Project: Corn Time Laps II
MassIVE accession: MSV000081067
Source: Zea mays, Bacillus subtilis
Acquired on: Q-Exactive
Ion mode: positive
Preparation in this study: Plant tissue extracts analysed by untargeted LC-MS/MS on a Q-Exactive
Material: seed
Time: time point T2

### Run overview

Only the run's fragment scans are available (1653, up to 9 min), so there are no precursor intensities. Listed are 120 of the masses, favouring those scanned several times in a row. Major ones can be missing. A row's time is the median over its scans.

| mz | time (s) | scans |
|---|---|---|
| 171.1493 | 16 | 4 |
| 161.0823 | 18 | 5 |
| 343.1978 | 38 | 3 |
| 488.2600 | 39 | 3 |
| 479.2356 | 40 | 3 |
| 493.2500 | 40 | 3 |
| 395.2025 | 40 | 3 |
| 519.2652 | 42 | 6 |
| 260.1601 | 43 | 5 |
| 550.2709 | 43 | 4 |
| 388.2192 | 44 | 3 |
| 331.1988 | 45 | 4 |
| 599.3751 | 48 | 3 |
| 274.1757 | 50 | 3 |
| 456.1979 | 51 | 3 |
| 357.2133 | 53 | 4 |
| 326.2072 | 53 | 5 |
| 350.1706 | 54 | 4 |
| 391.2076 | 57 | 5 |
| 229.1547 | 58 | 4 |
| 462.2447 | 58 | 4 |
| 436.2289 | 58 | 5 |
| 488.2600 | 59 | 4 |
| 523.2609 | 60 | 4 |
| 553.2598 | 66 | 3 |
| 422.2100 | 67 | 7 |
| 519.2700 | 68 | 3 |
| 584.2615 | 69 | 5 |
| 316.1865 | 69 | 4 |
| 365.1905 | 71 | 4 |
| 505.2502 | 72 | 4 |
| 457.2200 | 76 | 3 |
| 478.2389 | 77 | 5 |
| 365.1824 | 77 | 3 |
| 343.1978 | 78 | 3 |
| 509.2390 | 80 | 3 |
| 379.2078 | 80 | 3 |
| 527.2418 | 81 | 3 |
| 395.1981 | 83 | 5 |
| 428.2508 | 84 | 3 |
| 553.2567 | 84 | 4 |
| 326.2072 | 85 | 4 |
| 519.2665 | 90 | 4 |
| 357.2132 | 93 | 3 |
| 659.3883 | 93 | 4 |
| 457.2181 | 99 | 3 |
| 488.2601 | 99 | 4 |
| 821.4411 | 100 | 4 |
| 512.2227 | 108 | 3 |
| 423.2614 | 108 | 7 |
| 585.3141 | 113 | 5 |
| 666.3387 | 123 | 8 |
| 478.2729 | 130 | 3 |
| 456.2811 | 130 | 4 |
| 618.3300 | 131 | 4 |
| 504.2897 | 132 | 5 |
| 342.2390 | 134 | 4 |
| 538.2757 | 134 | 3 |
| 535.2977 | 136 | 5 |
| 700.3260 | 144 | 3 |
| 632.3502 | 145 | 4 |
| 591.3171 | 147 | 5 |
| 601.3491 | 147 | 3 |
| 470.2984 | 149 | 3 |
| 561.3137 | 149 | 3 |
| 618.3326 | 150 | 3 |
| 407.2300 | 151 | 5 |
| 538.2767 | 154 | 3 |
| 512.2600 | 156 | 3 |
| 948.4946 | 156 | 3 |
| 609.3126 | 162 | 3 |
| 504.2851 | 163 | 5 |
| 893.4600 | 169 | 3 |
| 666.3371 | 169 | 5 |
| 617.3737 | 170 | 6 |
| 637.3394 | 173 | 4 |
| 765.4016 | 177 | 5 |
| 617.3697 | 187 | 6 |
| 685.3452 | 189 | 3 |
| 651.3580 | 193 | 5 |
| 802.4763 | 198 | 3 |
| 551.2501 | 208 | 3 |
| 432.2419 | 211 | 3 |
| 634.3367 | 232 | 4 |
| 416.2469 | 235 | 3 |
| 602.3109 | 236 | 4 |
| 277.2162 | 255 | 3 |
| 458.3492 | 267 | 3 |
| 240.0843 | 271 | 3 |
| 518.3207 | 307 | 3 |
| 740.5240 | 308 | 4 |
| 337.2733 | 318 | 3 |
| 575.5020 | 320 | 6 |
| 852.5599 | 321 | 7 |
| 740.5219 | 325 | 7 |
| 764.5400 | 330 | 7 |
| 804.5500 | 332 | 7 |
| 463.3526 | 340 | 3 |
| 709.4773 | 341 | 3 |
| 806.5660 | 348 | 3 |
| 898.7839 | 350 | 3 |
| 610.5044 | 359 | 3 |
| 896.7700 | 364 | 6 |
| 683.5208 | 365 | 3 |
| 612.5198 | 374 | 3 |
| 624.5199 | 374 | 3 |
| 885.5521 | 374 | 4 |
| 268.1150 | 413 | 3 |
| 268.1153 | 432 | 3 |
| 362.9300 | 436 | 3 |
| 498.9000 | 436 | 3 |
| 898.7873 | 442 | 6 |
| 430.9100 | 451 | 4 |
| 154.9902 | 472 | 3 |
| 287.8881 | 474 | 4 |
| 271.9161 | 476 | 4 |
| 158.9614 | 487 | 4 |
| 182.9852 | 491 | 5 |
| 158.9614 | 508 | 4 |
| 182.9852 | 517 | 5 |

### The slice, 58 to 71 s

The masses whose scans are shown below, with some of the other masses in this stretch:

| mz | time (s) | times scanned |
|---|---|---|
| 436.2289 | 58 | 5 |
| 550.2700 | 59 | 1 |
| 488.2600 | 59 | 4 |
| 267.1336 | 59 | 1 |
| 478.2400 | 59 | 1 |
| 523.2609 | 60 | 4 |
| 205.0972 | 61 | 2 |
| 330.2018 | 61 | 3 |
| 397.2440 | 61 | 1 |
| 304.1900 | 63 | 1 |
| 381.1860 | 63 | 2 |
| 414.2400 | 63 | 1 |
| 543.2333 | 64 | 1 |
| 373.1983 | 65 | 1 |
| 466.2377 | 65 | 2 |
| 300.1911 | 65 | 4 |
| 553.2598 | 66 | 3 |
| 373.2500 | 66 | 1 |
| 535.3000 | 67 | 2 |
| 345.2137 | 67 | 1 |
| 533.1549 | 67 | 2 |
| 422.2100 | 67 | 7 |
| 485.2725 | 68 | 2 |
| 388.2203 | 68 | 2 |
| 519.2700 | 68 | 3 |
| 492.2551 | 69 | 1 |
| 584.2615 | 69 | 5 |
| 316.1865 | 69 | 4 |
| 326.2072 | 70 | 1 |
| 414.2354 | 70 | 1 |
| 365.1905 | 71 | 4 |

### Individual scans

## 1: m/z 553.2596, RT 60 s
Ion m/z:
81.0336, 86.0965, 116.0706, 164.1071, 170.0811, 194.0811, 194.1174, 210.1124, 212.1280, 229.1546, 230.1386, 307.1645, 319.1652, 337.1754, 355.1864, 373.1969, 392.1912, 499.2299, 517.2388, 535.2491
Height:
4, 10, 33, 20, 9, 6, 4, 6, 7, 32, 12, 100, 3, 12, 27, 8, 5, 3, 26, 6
Mass differences fit 2 H2O to 517.2388, C12H20O10 to 229.1546. By mass alone: 164.1071 C10H14NO+, 116.0706 C5H10NO2+, 86.0965 C5H12N+.

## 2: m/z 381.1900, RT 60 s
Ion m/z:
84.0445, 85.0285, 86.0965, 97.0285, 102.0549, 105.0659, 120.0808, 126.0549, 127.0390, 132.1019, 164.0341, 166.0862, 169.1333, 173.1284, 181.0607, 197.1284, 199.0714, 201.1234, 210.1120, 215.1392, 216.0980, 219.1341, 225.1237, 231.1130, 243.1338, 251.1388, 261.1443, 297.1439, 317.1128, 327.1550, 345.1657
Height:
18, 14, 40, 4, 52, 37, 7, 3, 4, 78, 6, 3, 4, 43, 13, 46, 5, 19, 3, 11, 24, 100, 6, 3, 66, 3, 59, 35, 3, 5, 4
By mass alone: 120.0808 C8H10N+, 105.0659 C3H9N2O2+, 102.0549 C4H8NO2+, 86.0965 C5H12N+, 85.0285 C4H5O2+, 84.0445 C4H6NO+.

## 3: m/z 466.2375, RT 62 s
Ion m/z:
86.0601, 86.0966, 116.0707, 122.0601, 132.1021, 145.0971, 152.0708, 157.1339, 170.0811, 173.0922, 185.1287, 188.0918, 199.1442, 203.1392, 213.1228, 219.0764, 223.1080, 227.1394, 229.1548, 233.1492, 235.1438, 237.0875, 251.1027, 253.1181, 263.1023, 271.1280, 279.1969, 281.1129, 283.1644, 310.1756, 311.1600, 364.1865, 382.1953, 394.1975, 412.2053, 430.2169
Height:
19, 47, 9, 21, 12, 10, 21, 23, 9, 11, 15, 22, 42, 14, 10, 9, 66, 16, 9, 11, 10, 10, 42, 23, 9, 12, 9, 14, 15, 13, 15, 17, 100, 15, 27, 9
Mass differences fit 3 H2O to 412.2053. By mass alone: 157.1339 C8H17N2O+, 152.0708 C8H10NO2+, 145.0971 C6H13N2O2+, 132.1021 C6H14NO2+, 116.0707 C5H10NO2+, 86.0966 C5H12N+, 86.0601 C4H8NO+. Tentative formulas, best first: C23H36N3O5S+, score 0.09.

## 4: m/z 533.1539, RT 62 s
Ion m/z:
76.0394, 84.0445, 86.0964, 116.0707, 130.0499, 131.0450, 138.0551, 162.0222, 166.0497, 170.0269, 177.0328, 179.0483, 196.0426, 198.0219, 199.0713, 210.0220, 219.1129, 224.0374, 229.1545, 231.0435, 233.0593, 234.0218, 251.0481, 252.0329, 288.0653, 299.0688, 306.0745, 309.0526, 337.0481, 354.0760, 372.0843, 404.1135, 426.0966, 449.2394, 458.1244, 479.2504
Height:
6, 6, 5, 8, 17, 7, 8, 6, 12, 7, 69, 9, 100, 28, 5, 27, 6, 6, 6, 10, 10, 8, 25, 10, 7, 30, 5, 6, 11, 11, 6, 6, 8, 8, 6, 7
Ion C20H29N4O11S+, likely [M+H]+ of C20H28N4O11S; structure open. Estimated probability 0.81. Likely class: Carboxylic acids and derivatives.
Assigned peaks:
  m/z 76.0394 C2H6NO2+
  m/z 84.0445 C4H6NO+
  m/z 86.0964 C5H12N+
  m/z 116.0707 C5H10NO2+
  m/z 130.0499 C5H8NO3+
  m/z 131.0450 C4H7N2O3+
  m/z 138.0551 C7H8NO2+
  m/z 162.0222 C5H8NO3S+
  m/z 166.0497 C8H8NO3+
  m/z 170.0269 C7H8NO2S+
  m/z 196.0426 C9H10NO2S+
  m/z 198.0219 C8H8NO3S+
  m/z 199.0713 C8H11N2O4+
  m/z 210.0220 C9H8NO3S+
  m/z 219.1129 C12H15N2O2+
  m/z 224.0374 C10H10NO3S+
  m/z 229.1545 C11H21N2O3+
  m/z 234.0218 C11H8NO3S+
  m/z 252.0329 C11H10NO4S+
  m/z 299.0688 C12H15N2O5S+
  m/z 309.0526 C13H13N2O5S+
  m/z 337.0481 C14H13N2O6S+
  m/z 426.0966 C17H20N3O8S+
  m/z 458.1244 C18H24N3O9S+

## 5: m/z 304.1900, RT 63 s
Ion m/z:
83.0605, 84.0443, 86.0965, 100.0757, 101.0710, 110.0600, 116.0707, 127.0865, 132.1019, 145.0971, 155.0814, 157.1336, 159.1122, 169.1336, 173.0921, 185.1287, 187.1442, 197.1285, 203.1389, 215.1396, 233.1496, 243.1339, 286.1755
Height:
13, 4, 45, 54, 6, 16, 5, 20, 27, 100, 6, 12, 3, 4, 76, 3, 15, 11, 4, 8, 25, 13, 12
By mass alone: 101.0710 C4H9N2O+, 86.0965 C5H12N+, 83.0605 C4H7N2+.

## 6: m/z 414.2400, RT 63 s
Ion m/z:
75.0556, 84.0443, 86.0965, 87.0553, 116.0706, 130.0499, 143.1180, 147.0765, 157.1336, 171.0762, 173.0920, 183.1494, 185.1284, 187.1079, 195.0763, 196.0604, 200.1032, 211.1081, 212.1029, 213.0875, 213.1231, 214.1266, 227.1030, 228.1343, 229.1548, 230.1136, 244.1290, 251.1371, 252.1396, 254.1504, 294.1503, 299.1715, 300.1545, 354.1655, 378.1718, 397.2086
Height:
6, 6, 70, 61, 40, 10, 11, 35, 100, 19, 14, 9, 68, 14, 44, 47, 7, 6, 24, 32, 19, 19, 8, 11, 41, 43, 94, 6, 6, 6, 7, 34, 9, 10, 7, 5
By mass alone: 173.0920 C7H13N2O3+, 171.0762 C7H11N2O3+, 147.0765 C5H11N2O3+, 130.0499 C5H8NO3+, 116.0706 C5H10NO2+, 87.0553 C3H7N2O+, 86.0965 C5H12N+, 84.0443 C4H6NO+, 75.0556 C2H7N2O+.

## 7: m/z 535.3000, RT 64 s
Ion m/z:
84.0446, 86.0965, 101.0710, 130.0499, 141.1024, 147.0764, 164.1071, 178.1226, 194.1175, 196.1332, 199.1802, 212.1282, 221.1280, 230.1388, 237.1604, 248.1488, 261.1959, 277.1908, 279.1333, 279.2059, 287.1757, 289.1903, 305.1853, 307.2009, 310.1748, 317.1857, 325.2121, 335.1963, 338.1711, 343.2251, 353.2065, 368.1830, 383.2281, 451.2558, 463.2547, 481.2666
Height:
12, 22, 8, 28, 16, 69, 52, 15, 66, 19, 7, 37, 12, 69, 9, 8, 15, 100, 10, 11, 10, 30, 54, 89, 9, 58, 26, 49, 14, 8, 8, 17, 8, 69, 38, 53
By mass alone: 147.0764 C5H11N2O3+, 141.1024 C7H13N2O+, 130.0499 C5H8NO3+, 101.0710 C4H9N2O+, 86.0965 C5H12N+, 84.0446 C4H6NO+. Tentative formulas, best first: C28H43N2O8+, score 0.12.

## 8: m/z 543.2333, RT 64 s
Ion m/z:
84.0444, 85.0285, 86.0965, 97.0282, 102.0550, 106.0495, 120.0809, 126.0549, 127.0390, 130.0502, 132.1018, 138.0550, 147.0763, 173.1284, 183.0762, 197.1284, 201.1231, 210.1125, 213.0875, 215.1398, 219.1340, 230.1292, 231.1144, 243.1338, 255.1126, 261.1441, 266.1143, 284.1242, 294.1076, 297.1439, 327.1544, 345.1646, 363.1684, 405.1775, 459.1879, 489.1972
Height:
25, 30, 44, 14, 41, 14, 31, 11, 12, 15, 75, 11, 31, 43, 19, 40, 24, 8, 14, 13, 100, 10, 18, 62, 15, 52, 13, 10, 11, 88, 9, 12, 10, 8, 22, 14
By mass alone: 147.0763 C5H11N2O3+, 130.0502 C5H8NO3+, 120.0809 C8H10N+, 106.0495 C3H8NO3+, 102.0550 C4H8NO2+, 86.0965 C5H12N+, 85.0285 C4H5O2+, 84.0444 C4H6NO+. Tentative formulas, best first: C28H35N2O9+, score 0.13.

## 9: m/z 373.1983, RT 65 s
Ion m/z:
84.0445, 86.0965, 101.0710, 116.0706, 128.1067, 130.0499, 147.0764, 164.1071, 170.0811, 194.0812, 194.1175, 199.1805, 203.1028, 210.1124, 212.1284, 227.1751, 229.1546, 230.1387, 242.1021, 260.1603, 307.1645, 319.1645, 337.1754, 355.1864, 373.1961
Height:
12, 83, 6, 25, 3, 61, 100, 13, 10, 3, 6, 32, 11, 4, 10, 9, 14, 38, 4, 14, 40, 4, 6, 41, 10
Best ion formula, uncertain: C17H29N2O7+. This scan alone may not settle the call. Estimated probability 0.81.
Assigned peaks:
  m/z 84.0445 C4H6NO+
  m/z 86.0965 C5H12N+
  m/z 101.0710 C4H9N2O+
  m/z 116.0706 C5H10NO2+
  m/z 130.0499 C5H8NO3+
  m/z 147.0764 C5H11N2O3+
  m/z 164.1071 C10H14NO+
  m/z 170.0811 C8H12NO3+
  m/z 194.1175 C11H16NO2+
  m/z 199.1805 C11H23N2O+
  m/z 203.1028 C8H15N2O4+
  m/z 212.1284 C11H18NO3+
  m/z 227.1751 C12H23N2O2+
  m/z 229.1546 C11H21N2O3+
  m/z 230.1387 C11H20NO4+
  m/z 242.1021 C11H16NO5+
  m/z 307.1645 C16H23N2O4+
  m/z 337.1754 C17H25N2O5+
  m/z 355.1864 C17H27N2O6+
  m/z 373.1961 C17H29N2O7+ precursor

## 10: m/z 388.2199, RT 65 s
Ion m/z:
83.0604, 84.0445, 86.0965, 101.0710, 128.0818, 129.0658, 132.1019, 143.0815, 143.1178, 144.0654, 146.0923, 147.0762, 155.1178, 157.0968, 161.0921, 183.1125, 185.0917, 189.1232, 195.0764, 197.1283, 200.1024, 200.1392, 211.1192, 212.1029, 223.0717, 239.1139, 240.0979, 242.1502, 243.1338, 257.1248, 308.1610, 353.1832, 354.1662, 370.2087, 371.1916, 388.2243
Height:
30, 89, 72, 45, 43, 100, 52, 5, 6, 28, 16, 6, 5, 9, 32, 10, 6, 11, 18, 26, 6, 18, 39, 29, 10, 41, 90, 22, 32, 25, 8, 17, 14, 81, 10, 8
Ion C16H30N5O6+, likely [M+H]+ of C16H29N5O6; structure open. Estimated probability 0.98.
Ranked candidates for C16H29N5O6 [M+H]+:
  Gln-Gln-Leu, CC(C)CC(NC(=O)C(CCC(N)=O)NC(=O)C(N)CCC(N)=O)C(=O)O, p=28%
  Gln-Gln-Ile, CCC(C)C(NC(=O)C(CCC(N)=O)NC(=O)C(N)CCC(N)=O)C(=O)O, p=15%
  none of these, p=57%
Assigned peaks:
  m/z 83.0604 C4H7N2+
  m/z 84.0445 C4H6NO+
  m/z 86.0965 C5H12N+
  m/z 101.0710 C4H9N2O+
  m/z 128.0818 C5H10N3O+
  m/z 129.0658 C5H9N2O2+
  m/z 132.1019 C6H14NO2+
  m/z 143.0815 C6H11N2O2+
  m/z 143.1178 C7H15N2O+
  m/z 144.0654 C6H10NO3+
  m/z 146.0923 C5H12N3O2+
  m/z 147.0762 C5H11N2O3+
  m/z 155.1178 C8H15N2O+
  m/z 157.0968 C7H13N2O2+
  m/z 161.0921 C6H13N2O3+
  m/z 183.1125 C9H15N2O2+
  m/z 185.0917 C8H13N2O3+
  m/z 189.1232 C8H17N2O3+
  m/z 195.0764 C9H11N2O3+
  m/z 197.1283 C10H17N2O2+
  m/z 200.1024 C8H14N3O3+
  m/z 200.1392 C9H18N3O2+
  m/z 211.1192 C9H15N4O2+
  m/z 212.1029 C9H14N3O3+
  m/z 239.1139 C10H15N4O3+
  m/z 240.0979 C10H14N3O4+
  m/z 242.1502 C11H20N3O3+
  m/z 243.1338 C11H19N2O4+
  m/z 257.1248 C10H17N4O4+
  m/z 308.1610 C15H22N3O4+
  m/z 353.1832 C16H25N4O5+
  m/z 370.2087 C16H28N5O5+
  m/z 371.1916 C16H27N4O6+

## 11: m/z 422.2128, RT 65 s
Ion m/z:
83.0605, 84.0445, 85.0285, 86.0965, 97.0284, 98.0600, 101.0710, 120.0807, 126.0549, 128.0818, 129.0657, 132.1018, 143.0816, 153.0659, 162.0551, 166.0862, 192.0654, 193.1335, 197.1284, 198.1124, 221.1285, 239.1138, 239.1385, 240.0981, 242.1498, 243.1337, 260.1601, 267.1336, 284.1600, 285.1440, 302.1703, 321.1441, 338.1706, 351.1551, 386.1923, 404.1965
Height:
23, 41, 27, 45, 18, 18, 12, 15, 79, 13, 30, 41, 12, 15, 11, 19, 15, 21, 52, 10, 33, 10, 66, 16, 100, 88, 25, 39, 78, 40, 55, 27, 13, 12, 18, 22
Ion C17H32N3O9+, likely [M+H]+ of C17H31N3O9; structure open. Estimated probability 0.81.
Assigned peaks:
  m/z 83.0605 C4H7N2+
  m/z 84.0445 C4H6NO+
  m/z 85.0285 C4H5O2+
  m/z 86.0965 C5H12N+
  m/z 97.0284 C5H5O2+
  m/z 98.0600 C5H8NO+
  m/z 101.0710 C4H9N2O+
  m/z 120.0807 C8H10N+
  m/z 126.0549 C6H8NO2+
  m/z 128.0818 C5H10N3O+
  m/z 129.0657 C5H9N2O2+
  m/z 132.1018 C6H14NO2+
  m/z 143.0816 C6H11N2O2+
  m/z 153.0659 C7H9N2O2+
  m/z 162.0551 C9H8NO2+
  m/z 166.0862 C9H12NO2+
  m/z 192.0654 C10H10NO3+
  m/z 193.1335 C11H17N2O+
  m/z 197.1284 C10H17N2O2+
  m/z 198.1124 C10H16NO3+
  m/z 221.1285 C12H17N2O2+
  m/z 239.1138 C9H19O7+
  m/z 239.1385 C12H19N2O3+
  m/z 240.0981 C12H16O5+•
  m/z 242.1498 C11H20N3O3+
  m/z 243.1337 C11H19N2O4+
  m/z 260.1601 C11H22N3O4+
  m/z 284.1600 C13H22N3O4+
  m/z 285.1440 C13H21N2O5+
  m/z 302.1703 C13H24N3O5+
  m/z 321.1441 C16H21N2O5+
  m/z 338.1706 C16H24N3O5+
  m/z 351.1551 C17H23N2O6+
  m/z 386.1923 C17H28N3O7+

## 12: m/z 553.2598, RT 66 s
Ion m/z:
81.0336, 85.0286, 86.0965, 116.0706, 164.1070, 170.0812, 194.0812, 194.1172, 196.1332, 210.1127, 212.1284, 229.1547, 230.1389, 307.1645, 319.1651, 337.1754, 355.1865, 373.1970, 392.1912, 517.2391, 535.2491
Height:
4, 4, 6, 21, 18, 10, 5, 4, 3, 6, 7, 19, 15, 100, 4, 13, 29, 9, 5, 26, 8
Best ion formula, uncertain: C22H38N6NaO9+. This ion alone may not settle the call. Estimated probability 0.63.
Assigned peaks:
  m/z 81.0336 C5H5O+
  m/z 86.0965 C5H12N+
  m/z 116.0706 C5H10NO2+
  m/z 164.1070 C10H14NO+
  m/z 170.0812 C8H12NO3+
  m/z 194.0812 C10H12NO3+
  m/z 194.1172 C11H16NO2+
  m/z 210.1127 C11H16NO3+
  m/z 212.1284 C11H18NO3+
  m/z 229.1547 C11H21N2O3+
  m/z 535.2491 C22H36N6NaO8+

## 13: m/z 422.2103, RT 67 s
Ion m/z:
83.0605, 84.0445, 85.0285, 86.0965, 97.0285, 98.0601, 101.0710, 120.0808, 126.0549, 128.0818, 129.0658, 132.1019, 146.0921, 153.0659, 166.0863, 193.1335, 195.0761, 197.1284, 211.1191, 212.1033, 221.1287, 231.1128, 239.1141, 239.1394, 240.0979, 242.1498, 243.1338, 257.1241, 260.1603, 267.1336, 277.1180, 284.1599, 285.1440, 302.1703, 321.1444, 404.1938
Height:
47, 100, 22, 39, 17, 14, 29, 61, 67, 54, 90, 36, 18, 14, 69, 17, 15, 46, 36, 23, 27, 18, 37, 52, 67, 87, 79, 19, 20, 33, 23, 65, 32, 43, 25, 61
Ion C17H32N3O9+, likely [M+H]+ of C17H31N3O9; structure open. This scan alone may not settle the call. Estimated probability 0.75.
Assigned peaks:
  m/z 83.0605 C4H7N2+
  m/z 84.0445 C4H6NO+
  m/z 85.0285 C4H5O2+
  m/z 86.0965 C5H12N+
  m/z 97.0285 C5H5O2+
  m/z 98.0601 C5H8NO+
  m/z 101.0710 C4H9N2O+
  m/z 120.0808 C8H10N+
  m/z 126.0549 C6H8NO2+
  m/z 128.0818 C5H10N3O+
  m/z 129.0658 C5H9N2O2+
  m/z 132.1019 C6H14NO2+
  m/z 146.0921 C5H12N3O2+
  m/z 153.0659 C7H9N2O2+
  m/z 166.0863 C9H12NO2+
  m/z 193.1335 C11H17N2O+
  m/z 195.0761 C9H11N2O3+
  m/z 197.1284 C10H17N2O2+
  m/z 211.1191 C11H17NO3+•
  m/z 212.1033 C9H14N3O3+
  m/z 221.1287 C12H17N2O2+
  m/z 231.1128 C13H15N2O2+
  m/z 239.1141 C12H17NO4+•
  m/z 239.1394 C12H19N2O3+
  m/z 240.0979 C12H16O5+•
  m/z 242.1498 C11H20N3O3+
  m/z 243.1338 C11H19N2O4+
  m/z 257.1241 C9H21O8+
  m/z 260.1603 C11H22N3O4+
  m/z 277.1180 C14H17N2O4+
  m/z 284.1599 C13H22N3O4+
  m/z 285.1440 C13H21N2O5+
  m/z 302.1703 C13H24N3O5+
  m/z 321.1444 C16H21N2O5+

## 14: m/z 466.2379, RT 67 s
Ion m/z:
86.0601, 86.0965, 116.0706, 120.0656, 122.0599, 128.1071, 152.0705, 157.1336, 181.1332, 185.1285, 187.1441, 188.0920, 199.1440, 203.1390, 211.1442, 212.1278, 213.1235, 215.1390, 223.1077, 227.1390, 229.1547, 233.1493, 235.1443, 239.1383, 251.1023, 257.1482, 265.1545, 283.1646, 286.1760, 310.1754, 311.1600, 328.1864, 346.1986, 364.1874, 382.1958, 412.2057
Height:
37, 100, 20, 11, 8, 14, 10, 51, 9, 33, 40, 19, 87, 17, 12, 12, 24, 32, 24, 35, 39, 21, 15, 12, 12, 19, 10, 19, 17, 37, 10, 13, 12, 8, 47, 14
Mass differences fit 3 H2O to 412.2057, C6H12O6 to 286.1760. By mass alone: 128.1071 C7H14NO+, 120.0656 C4H10NO3+, 116.0706 C5H10NO2+, 86.0965 C5H12N+, 86.0601 C4H8NO+.

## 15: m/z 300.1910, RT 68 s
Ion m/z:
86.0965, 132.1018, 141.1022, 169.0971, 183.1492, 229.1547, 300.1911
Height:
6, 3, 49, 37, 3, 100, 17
[M+H]+ of C14H25N3O4; a weak lead is Ala-Pro-Ile, CCC(C)C(NC(=O)C1CCCN1C(=O)C(C)N)C(=O)O or something close to it. Estimated probability 0.52.
Ranked candidates for C14H25N3O4 [M+H]+:
  Ala-Pro-Ile, CCC(C)C(NC(=O)C1CCCN1C(=O)C(C)N)C(=O)O, p=39%
  Ala-Pro-Leu, CC(C)CC(NC(=O)C1CCCN1C(=O)C(C)N)C(=O)O, p=18%
  none of these, p=43%
Assigned peaks:
  m/z 86.0965 C5H12N+
  m/z 141.1022 C7H13N2O+
  m/z 169.0971 C8H13N2O2+
  m/z 229.1547 C11H21N2O3+
  m/z 300.1911 C14H26N3O4+ precursor

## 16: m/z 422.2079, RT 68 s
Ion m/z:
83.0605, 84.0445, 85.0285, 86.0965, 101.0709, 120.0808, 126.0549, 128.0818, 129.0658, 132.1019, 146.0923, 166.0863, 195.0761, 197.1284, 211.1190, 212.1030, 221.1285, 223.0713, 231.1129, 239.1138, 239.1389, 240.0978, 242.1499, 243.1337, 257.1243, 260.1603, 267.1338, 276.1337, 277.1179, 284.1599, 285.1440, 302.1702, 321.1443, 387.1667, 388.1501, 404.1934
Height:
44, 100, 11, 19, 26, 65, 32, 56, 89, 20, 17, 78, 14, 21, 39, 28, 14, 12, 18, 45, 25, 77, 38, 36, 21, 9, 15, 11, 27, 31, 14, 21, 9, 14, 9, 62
Tentative formulas, best first: C24H28N3O4+, score 0.59. The first would be C24H27N3O4 as [M+H]+. Assuming C24H28N3O4+: fragments: 284.1599 C13H22N3O4+, 277.1179 C14H17N2O4+, 276.1337 C14H18N3O3+, 267.1338 C13H19N2O4+, 243.1337 C11H19N2O4+, 242.1499 C11H20N3O3+, 240.0978 C10H14N3O4+, 239.1389 C12H19N2O3+, 231.1129 C13H15N2O2+, 223.0713 C10H11N2O4+, 221.1285 C12H17N2O2+, 212.1030 C9H14N3O3+, 197.1284 C10H17N2O2+, 195.0761 C9H11N2O3+, 166.0863 C9H12NO2+, 146.0923 C5H12N3O2+, 132.1019 C6H14NO2+, 129.0658 C5H9N2O2+, 128.0818 C5H10N3O+, 126.0549 C6H8NO2+, 120.0808 C8H10N+, 101.0709 C4H9N2O+, 86.0965 C5H12N+, 85.0285 C4H5O2+, 84.0445 C4H6NO+, 83.0605 C4H7N2+.

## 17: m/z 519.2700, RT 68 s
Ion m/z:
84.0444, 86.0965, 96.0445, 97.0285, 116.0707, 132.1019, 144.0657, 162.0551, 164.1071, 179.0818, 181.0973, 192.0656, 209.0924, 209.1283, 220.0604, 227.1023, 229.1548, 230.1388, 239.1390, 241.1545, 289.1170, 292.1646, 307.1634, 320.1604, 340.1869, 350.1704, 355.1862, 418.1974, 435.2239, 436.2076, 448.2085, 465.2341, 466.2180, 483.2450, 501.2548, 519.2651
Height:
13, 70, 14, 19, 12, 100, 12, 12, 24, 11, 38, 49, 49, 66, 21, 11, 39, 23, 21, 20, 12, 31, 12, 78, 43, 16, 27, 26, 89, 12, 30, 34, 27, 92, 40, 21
By mass alone: 144.0657 C6H10NO3+, 116.0707 C5H10NO2+, 86.0965 C5H12N+, 84.0444 C4H6NO+.

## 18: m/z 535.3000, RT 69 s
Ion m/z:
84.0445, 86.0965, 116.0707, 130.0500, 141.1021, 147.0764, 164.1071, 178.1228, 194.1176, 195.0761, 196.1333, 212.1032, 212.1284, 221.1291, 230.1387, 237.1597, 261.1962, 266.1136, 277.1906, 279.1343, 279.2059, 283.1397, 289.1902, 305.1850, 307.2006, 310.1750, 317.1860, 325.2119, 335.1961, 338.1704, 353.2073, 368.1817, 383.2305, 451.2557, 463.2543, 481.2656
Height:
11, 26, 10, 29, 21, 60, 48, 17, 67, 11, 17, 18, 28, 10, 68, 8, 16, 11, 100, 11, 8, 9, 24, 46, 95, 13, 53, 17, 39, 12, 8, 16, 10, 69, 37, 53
By mass alone: 147.0764 C5H11N2O3+, 130.0500 C5H8NO3+, 116.0707 C5H10NO2+, 86.0965 C5H12N+, 84.0445 C4H6NO+. Tentative formulas, best first: C28H43N2O8+, score 0.11.

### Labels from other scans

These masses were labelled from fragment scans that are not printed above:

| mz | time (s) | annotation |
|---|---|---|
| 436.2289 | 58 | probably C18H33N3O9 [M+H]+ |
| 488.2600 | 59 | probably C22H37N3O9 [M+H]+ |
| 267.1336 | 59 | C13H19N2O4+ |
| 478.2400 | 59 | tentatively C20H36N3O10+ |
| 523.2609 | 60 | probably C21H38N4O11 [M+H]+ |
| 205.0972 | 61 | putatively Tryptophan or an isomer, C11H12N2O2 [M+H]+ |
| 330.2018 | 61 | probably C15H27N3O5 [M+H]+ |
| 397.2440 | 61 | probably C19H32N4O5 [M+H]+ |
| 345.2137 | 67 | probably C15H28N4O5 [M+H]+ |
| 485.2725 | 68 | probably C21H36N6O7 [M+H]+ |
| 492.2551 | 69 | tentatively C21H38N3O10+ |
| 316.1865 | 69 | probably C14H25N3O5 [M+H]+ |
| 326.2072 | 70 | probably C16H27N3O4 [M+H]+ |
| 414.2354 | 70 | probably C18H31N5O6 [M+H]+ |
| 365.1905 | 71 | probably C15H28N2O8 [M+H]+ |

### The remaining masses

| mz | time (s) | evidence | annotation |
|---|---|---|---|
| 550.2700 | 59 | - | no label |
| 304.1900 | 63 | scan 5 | no label |
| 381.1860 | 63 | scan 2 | no label |
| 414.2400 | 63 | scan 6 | no label |
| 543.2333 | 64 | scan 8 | no label |
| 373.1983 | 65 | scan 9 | tentatively C17H29N2O7+ |
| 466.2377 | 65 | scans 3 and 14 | no label |
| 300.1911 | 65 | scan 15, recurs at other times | tentatively Ala-Pro-Ile or an isomer, C14H25N3O4 [M+H]+ (perhaps background, or a peak's tail) |
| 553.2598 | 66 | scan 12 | tentatively C22H38N6NaO9+ |
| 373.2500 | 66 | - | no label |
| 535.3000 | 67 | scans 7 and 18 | no label |
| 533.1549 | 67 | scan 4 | probably C20H28N4O11S [M+H]+ |
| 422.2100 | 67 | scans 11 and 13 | probably C17H31N3O9 [M+H]+ |
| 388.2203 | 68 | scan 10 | probably C16H29N5O6 [M+H]+ |
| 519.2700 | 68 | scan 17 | no label |
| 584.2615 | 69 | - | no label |